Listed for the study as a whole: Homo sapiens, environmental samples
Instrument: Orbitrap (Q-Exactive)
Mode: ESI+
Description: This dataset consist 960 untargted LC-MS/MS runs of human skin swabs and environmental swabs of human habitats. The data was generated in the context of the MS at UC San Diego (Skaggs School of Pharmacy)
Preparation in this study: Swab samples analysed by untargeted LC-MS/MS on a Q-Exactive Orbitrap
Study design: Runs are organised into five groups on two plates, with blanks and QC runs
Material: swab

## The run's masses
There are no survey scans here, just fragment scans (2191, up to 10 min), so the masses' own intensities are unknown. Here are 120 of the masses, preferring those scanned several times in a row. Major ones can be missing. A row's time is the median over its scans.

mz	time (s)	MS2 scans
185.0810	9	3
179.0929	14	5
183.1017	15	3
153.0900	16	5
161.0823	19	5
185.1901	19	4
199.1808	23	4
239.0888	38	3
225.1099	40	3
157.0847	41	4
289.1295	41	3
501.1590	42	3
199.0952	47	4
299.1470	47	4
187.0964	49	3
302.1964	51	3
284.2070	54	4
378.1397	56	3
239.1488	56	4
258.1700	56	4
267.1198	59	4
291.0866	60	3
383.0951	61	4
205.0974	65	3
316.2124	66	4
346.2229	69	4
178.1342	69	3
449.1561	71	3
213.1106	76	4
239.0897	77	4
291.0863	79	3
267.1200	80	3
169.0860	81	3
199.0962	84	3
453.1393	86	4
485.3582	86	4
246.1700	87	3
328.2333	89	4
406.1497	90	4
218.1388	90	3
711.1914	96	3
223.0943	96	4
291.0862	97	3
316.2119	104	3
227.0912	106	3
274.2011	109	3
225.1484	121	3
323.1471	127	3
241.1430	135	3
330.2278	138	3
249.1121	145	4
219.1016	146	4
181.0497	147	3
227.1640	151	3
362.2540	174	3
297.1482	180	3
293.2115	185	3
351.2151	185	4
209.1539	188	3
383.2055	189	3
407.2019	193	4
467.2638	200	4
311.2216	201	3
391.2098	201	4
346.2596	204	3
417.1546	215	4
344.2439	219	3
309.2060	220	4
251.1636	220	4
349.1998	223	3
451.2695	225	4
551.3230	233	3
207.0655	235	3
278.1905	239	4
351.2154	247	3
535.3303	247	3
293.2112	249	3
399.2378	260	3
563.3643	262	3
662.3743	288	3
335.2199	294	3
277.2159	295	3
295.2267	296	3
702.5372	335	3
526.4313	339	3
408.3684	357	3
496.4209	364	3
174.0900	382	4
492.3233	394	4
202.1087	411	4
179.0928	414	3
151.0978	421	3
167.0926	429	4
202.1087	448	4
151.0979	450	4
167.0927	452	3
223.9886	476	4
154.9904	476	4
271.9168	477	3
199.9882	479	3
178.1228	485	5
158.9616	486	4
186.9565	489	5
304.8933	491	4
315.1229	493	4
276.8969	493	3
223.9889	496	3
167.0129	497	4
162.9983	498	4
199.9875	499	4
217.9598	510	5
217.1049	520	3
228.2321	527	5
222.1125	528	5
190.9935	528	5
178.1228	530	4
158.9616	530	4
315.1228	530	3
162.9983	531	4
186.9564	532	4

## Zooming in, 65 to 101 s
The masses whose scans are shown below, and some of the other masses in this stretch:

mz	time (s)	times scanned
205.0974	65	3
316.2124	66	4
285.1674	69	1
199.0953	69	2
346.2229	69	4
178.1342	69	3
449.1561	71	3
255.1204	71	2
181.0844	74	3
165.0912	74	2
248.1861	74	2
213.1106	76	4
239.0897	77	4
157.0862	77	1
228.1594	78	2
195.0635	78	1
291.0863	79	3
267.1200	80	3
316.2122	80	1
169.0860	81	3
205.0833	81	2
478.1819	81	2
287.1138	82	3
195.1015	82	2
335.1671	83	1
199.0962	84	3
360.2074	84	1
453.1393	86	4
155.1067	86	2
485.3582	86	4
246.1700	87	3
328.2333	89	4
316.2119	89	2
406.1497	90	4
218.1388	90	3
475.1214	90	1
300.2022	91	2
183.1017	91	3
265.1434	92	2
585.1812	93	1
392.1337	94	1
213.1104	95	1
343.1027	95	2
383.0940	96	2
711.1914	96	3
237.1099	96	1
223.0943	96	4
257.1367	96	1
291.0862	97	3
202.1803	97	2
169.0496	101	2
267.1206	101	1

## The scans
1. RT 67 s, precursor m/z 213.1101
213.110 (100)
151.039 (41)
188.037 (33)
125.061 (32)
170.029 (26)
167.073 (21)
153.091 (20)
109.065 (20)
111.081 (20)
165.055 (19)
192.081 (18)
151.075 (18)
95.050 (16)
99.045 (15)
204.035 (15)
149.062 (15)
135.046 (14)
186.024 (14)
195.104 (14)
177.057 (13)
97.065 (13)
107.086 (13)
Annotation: Best ion formula, uncertain: C9H18NaO4+. Much of the strong signal is not assigned to this ion.

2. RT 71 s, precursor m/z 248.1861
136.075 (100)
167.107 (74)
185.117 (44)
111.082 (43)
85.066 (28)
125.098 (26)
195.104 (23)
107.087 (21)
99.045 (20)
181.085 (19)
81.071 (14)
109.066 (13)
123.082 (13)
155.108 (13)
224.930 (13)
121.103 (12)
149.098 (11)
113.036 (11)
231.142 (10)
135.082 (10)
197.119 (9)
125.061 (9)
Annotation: Best ion formula, uncertain: C12H26NO4+.

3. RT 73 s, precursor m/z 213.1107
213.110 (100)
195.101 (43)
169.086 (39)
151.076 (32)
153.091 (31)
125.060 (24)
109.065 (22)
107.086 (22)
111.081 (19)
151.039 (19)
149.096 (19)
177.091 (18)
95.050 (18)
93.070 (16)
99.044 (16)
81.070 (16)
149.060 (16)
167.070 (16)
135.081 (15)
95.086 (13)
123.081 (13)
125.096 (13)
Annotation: Best ion formula, uncertain: C9H18NaO4+. The call may need more than this one scan.

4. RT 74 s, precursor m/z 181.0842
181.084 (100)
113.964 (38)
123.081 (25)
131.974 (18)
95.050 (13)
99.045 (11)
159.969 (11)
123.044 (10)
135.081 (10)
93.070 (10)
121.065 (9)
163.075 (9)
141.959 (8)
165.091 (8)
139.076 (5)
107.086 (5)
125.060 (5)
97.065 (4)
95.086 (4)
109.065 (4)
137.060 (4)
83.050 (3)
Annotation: Best ion formula, uncertain: C8H14NaO3+. The call may need more than this one scan.

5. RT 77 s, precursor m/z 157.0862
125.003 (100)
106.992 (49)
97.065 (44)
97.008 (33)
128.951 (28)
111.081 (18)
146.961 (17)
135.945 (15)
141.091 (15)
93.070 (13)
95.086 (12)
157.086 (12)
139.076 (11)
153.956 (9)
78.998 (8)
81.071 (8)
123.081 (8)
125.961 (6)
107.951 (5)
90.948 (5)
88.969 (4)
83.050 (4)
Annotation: Ion C8H13O3+, likely [M+H]+ of C8H12O3; structure open. Much of the strong signal is not assigned to this ion.

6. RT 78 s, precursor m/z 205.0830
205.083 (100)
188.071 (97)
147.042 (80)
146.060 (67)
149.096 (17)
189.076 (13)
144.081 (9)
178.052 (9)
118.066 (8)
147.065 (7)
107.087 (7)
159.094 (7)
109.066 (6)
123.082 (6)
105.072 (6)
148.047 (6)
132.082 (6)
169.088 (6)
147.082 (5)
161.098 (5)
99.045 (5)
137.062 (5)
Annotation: Best ion formula, uncertain: C10H14NaO3+.

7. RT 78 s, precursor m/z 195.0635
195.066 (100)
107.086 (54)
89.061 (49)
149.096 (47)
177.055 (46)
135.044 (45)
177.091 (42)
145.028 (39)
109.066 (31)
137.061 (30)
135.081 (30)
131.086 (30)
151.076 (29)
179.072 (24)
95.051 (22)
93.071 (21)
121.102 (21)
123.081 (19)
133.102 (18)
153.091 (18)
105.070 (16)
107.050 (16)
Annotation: Small ions: 93.071 C7H9+. No confident formula. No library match.

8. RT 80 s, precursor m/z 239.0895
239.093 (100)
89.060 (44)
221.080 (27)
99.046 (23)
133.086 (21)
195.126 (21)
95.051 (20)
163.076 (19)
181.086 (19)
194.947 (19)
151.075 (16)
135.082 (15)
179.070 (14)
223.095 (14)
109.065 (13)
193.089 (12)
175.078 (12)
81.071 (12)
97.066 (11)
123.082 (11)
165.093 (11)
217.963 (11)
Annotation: Mass differences fit H2O to 221.080. Small ions: 133.086 C6H13O3+, 109.065 C7H9O+, 89.060 C4H9O2+. No confident formula. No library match.

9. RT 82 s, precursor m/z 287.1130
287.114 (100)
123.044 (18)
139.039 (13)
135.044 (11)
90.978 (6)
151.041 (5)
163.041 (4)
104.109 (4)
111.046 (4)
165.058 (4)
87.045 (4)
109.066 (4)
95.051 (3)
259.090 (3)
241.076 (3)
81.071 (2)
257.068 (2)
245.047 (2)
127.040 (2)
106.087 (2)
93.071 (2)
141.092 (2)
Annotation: Best ion formula, uncertain: C13H19O7+. A better scan would help confirm this.

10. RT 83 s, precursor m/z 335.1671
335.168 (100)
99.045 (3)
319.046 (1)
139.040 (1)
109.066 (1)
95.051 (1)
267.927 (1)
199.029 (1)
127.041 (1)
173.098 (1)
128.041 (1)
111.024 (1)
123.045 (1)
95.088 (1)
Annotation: Composition C13H28NaO8+; not identified further. Another ion of the same compound would help confirm this.

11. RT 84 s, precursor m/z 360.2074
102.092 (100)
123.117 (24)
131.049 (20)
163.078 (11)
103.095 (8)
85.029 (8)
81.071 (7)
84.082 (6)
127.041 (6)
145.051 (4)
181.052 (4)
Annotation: Small ions: 123.117 C9H15+, 102.092 C5H12NO+, 81.071 C6H9+. Formula candidates: C23H26N3O+ 0.39. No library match.

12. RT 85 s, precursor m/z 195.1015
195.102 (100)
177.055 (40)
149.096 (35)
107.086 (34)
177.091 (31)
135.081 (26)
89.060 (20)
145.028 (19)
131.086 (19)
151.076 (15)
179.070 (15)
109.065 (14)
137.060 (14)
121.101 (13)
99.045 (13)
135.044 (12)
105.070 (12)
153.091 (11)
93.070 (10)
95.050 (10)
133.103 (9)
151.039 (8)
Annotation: Composition C11H15O3+; not identified further.
Fragment ions:
  195.102: precursor
  179.070: C10H11O3+
  177.091: C11H13O2+
  153.091: C9H13O2+
  151.076: C9H11O2+
  151.039: C8H7O3+
  149.096: C10H13O+
  137.060: C8H9O2+
  135.044: C8H7O2+
  131.086: C10H11+
  121.101: C9H13+
  109.065: C7H9O+
  107.086: C8H11+
  105.070: C8H9+
  99.045: C5H7O2+
  95.050: C6H7O+
  93.070: C7H9+

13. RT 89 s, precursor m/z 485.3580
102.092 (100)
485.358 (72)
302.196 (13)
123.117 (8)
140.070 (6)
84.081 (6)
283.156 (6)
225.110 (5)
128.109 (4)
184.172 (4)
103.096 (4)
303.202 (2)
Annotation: [M+H]+ of C26H48N2O6, probably CC1(C)CC(OC(=O)CCC(=O)OC2CC(C)(C)N(CCO)C(C)(C)C2)CC(C)(C)N1CCO. Likely class: Piperidines.
Fragment ions:
  485.358: precursor
  302.196: C15H28NO5+ from *OC(=O)CCC(=O)OC1CC(C)(C)N(CCO)C(C)(C)C1
  140.070: C7H10NO2+
  123.117: C9H15+
  102.092: C5H12NO+
  84.081: C5H10N+ tetrahydropyridinium (piperidine type)
Candidates for C26H48N2O6 [M+H]+, with the chance of each:
  72% CC1(C)CC(OC(=O)CCC(=O)OC2CC(C)(C)N(CCO)C(C)(C)C2)CC(C)(C)N1CCO
  4% CCON1C(C)(C)CC(OC(=O)CCC(=O)OC2CC(C)(C)N(OCC)C(C)(C)C2)CC1(C)C
  24% none of these

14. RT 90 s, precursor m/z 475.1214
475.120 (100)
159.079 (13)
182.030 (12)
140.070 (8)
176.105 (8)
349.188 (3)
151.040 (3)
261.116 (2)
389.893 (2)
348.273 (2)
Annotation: Composition C21H24NaO11+; not identified further. Another ion of the same compound would help confirm this.

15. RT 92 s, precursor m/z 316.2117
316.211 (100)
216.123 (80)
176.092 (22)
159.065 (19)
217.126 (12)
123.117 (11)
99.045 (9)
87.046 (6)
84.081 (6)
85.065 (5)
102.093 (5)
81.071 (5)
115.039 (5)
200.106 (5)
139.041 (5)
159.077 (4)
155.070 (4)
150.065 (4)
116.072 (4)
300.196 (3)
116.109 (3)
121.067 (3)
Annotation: Ion C16H30NO5+, likely [M+H]+ of C16H29NO5; structure open.
Fragment ions:
  316.211: precursor
  216.123: C10H18NO4+
  176.092: C7H14NO4+
  159.065: C7H11O4+
  155.070: C8H11O3+
  123.117: C9H15+
  115.039: C5H7O3+
  99.045: C5H7O2+
  85.065: C5H9O+
  84.081: C5H10N+
Candidates for C16H29NO5 [M+H]+, with the chance of each:
  42% COC(=O)CCC(=O)OCCN1C(C)(C)CC(O)CC1(C)C
  58% none of these

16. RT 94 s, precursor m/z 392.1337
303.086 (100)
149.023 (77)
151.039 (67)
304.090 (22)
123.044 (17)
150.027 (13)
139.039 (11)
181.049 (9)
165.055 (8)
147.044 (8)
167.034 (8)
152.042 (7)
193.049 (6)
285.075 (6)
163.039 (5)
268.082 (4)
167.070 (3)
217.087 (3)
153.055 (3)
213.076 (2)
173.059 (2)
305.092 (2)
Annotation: Ion C19H22NO8+, likely [M+NH4]+ of C19H18O8; structure open.
Fragment ions:
  303.086: C16H15O6+
  285.075: C16H13O5+
  268.082: C12H14NO6+
  193.049: C10H9O4+
  181.049: C9H9O4+
  167.034: C8H7O4+
  165.055: C9H9O3+
  163.039: C9H7O3+
  151.039: C8H7O3+
  149.023: C8H5O3+
  147.044: C9H7O2+
  139.039: C7H7O3+
  123.044: C7H7O2+

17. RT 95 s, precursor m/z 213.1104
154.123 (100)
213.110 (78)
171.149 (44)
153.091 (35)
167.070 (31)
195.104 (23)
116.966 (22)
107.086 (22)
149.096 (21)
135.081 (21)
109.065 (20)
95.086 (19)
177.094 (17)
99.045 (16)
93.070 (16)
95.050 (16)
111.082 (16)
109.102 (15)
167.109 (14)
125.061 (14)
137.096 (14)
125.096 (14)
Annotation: Small ions: 149.096 C10H13O+, 137.096 C9H13O+. No confident formula. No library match.

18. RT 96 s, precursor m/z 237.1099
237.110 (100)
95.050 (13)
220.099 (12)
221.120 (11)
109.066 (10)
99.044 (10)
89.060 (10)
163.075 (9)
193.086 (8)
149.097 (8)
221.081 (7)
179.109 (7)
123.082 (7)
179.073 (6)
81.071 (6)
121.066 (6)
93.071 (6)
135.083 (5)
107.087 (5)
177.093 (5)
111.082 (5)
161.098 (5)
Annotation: Best ion formula, uncertain: C11H18NaO4+. A better scan would help confirm this.

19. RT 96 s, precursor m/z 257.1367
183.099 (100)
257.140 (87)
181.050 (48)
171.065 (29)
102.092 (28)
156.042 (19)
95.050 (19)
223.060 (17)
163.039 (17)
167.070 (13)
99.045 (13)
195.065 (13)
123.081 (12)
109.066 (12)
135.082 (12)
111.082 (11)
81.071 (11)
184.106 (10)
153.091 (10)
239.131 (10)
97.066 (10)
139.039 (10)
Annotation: Small ions: 139.039 C7H7O3+, 102.092 C5H12NO+, 81.071 C6H9+. No confident formula. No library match.

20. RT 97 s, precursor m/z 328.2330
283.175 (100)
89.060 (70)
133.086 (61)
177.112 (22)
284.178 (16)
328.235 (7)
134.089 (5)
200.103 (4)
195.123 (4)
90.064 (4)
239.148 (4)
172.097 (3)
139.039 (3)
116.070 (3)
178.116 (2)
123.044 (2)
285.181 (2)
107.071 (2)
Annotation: Tentatively CCOCCOCCOCCOCCOCCOCCO (C14H30O7, [M+NH4]+). Likely class: Organooxygen compounds.
Fragment ions:
  328.235: precursor
  283.175: C12H27O7+
  195.123: C8H19O5+
  177.112: C8H17O4+
  133.086: C6H13O3+
  89.060: C4H9O2+
Candidates for C14H30O7 [M+NH4]+, with the chance of each:
  62% CCOCCOCCOCCOCCOCCOCCO
  38% none of these

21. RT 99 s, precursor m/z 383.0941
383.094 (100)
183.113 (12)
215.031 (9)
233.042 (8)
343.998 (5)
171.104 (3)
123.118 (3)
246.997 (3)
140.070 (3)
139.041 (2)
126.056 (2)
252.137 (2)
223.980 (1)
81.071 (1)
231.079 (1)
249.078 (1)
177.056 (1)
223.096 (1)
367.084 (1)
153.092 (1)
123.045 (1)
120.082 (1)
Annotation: Best ion formula, uncertain: C15H20NaO10+. A better scan would help confirm this.

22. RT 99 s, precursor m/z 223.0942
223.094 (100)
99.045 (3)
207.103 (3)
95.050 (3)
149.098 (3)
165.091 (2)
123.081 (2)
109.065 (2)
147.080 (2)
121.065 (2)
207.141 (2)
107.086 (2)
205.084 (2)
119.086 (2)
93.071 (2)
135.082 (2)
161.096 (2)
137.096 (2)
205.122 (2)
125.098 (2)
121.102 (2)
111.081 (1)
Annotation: Best ion formula, uncertain: C10H16NaO4+.
Fragment ions:
  223.094: precursor
  205.084: C10H14NaO3+
  165.091: C10H13O2+
  147.080: C10H11O+
  137.096: C9H13O+
  121.102: C9H13+
  121.065: C8H9O+
  119.086: C9H11+
  111.081: C7H11O+
  109.065: C7H9O+
  107.086: C8H11+
  99.045: C5H7O2+
  95.050: C6H7O+
  93.071: C7H9+

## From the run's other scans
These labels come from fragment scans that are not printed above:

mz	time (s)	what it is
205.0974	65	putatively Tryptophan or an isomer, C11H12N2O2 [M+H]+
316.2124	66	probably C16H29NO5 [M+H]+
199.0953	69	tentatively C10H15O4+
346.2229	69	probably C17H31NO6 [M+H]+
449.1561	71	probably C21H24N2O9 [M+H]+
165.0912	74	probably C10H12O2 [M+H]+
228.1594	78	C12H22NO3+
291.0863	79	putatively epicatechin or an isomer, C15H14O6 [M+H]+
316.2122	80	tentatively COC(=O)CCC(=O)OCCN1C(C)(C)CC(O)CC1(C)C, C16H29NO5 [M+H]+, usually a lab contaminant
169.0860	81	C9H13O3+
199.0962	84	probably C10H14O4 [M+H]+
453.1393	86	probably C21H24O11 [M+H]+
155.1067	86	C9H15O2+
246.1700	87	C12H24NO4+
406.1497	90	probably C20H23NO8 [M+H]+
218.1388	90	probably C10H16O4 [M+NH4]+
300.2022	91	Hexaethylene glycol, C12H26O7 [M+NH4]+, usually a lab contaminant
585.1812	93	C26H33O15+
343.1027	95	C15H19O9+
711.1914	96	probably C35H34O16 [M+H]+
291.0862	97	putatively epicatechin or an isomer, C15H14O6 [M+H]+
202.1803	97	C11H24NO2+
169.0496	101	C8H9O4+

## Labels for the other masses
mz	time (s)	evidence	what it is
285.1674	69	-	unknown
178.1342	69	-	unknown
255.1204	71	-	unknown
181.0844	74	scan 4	tentatively C8H14NaO3+
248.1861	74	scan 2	tentatively C12H26NO4+
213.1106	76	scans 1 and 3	tentatively C9H18NaO4+ (the spectrum may be mixed)
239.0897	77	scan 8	unknown
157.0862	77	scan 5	probably C8H12O3 [M+H]+ (the spectrum may be mixed)
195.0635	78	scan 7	unknown
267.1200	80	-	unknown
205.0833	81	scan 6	tentatively C10H14NaO3+
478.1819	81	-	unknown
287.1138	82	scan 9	tentatively C13H19O7+
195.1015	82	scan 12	C11H15O3+
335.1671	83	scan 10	probably C13H28NaO8+
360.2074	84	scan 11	unknown
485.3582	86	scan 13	likely CC1(C)CC(OC(=O)CCC(=O)OC2CC(C)(C)N(CCO)C(C)(C)C2)CC(C)(C)N1CCO, C26H48N2O6 [M+H]+, usually a lab contaminant
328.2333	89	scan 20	tentatively CCOCCOCCOCCOCCOCCOCCO, C14H30O7 [M+NH4]+, usually a lab contaminant
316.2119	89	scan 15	probably C16H29NO5 [M+H]+
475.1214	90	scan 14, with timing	probably [M+Na]+ of the molecule that gives 453.1393 (C21H24O11)
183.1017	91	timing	probably [M+H-H2O]+ of the molecule that gives 218.1388 (C10H16O4)
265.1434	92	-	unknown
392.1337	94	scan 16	probably C19H18O8 [M+NH4]+
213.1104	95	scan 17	unknown
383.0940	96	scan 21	tentatively C15H20NaO10+
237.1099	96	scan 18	tentatively C11H18NaO4+
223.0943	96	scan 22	tentatively C10H16NaO4+
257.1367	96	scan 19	unknown
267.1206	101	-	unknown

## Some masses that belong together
- At 86 s, 2 masses probably come from one molecule, C21H24O11: 453.1393 [M+H]+ and 475.1214 [M+Na]+.
- At 90 s, 2 masses probably come from one molecule, C10H16O4: 218.1388 [M+NH4]+ and 183.1017 [M+H-H2O]+.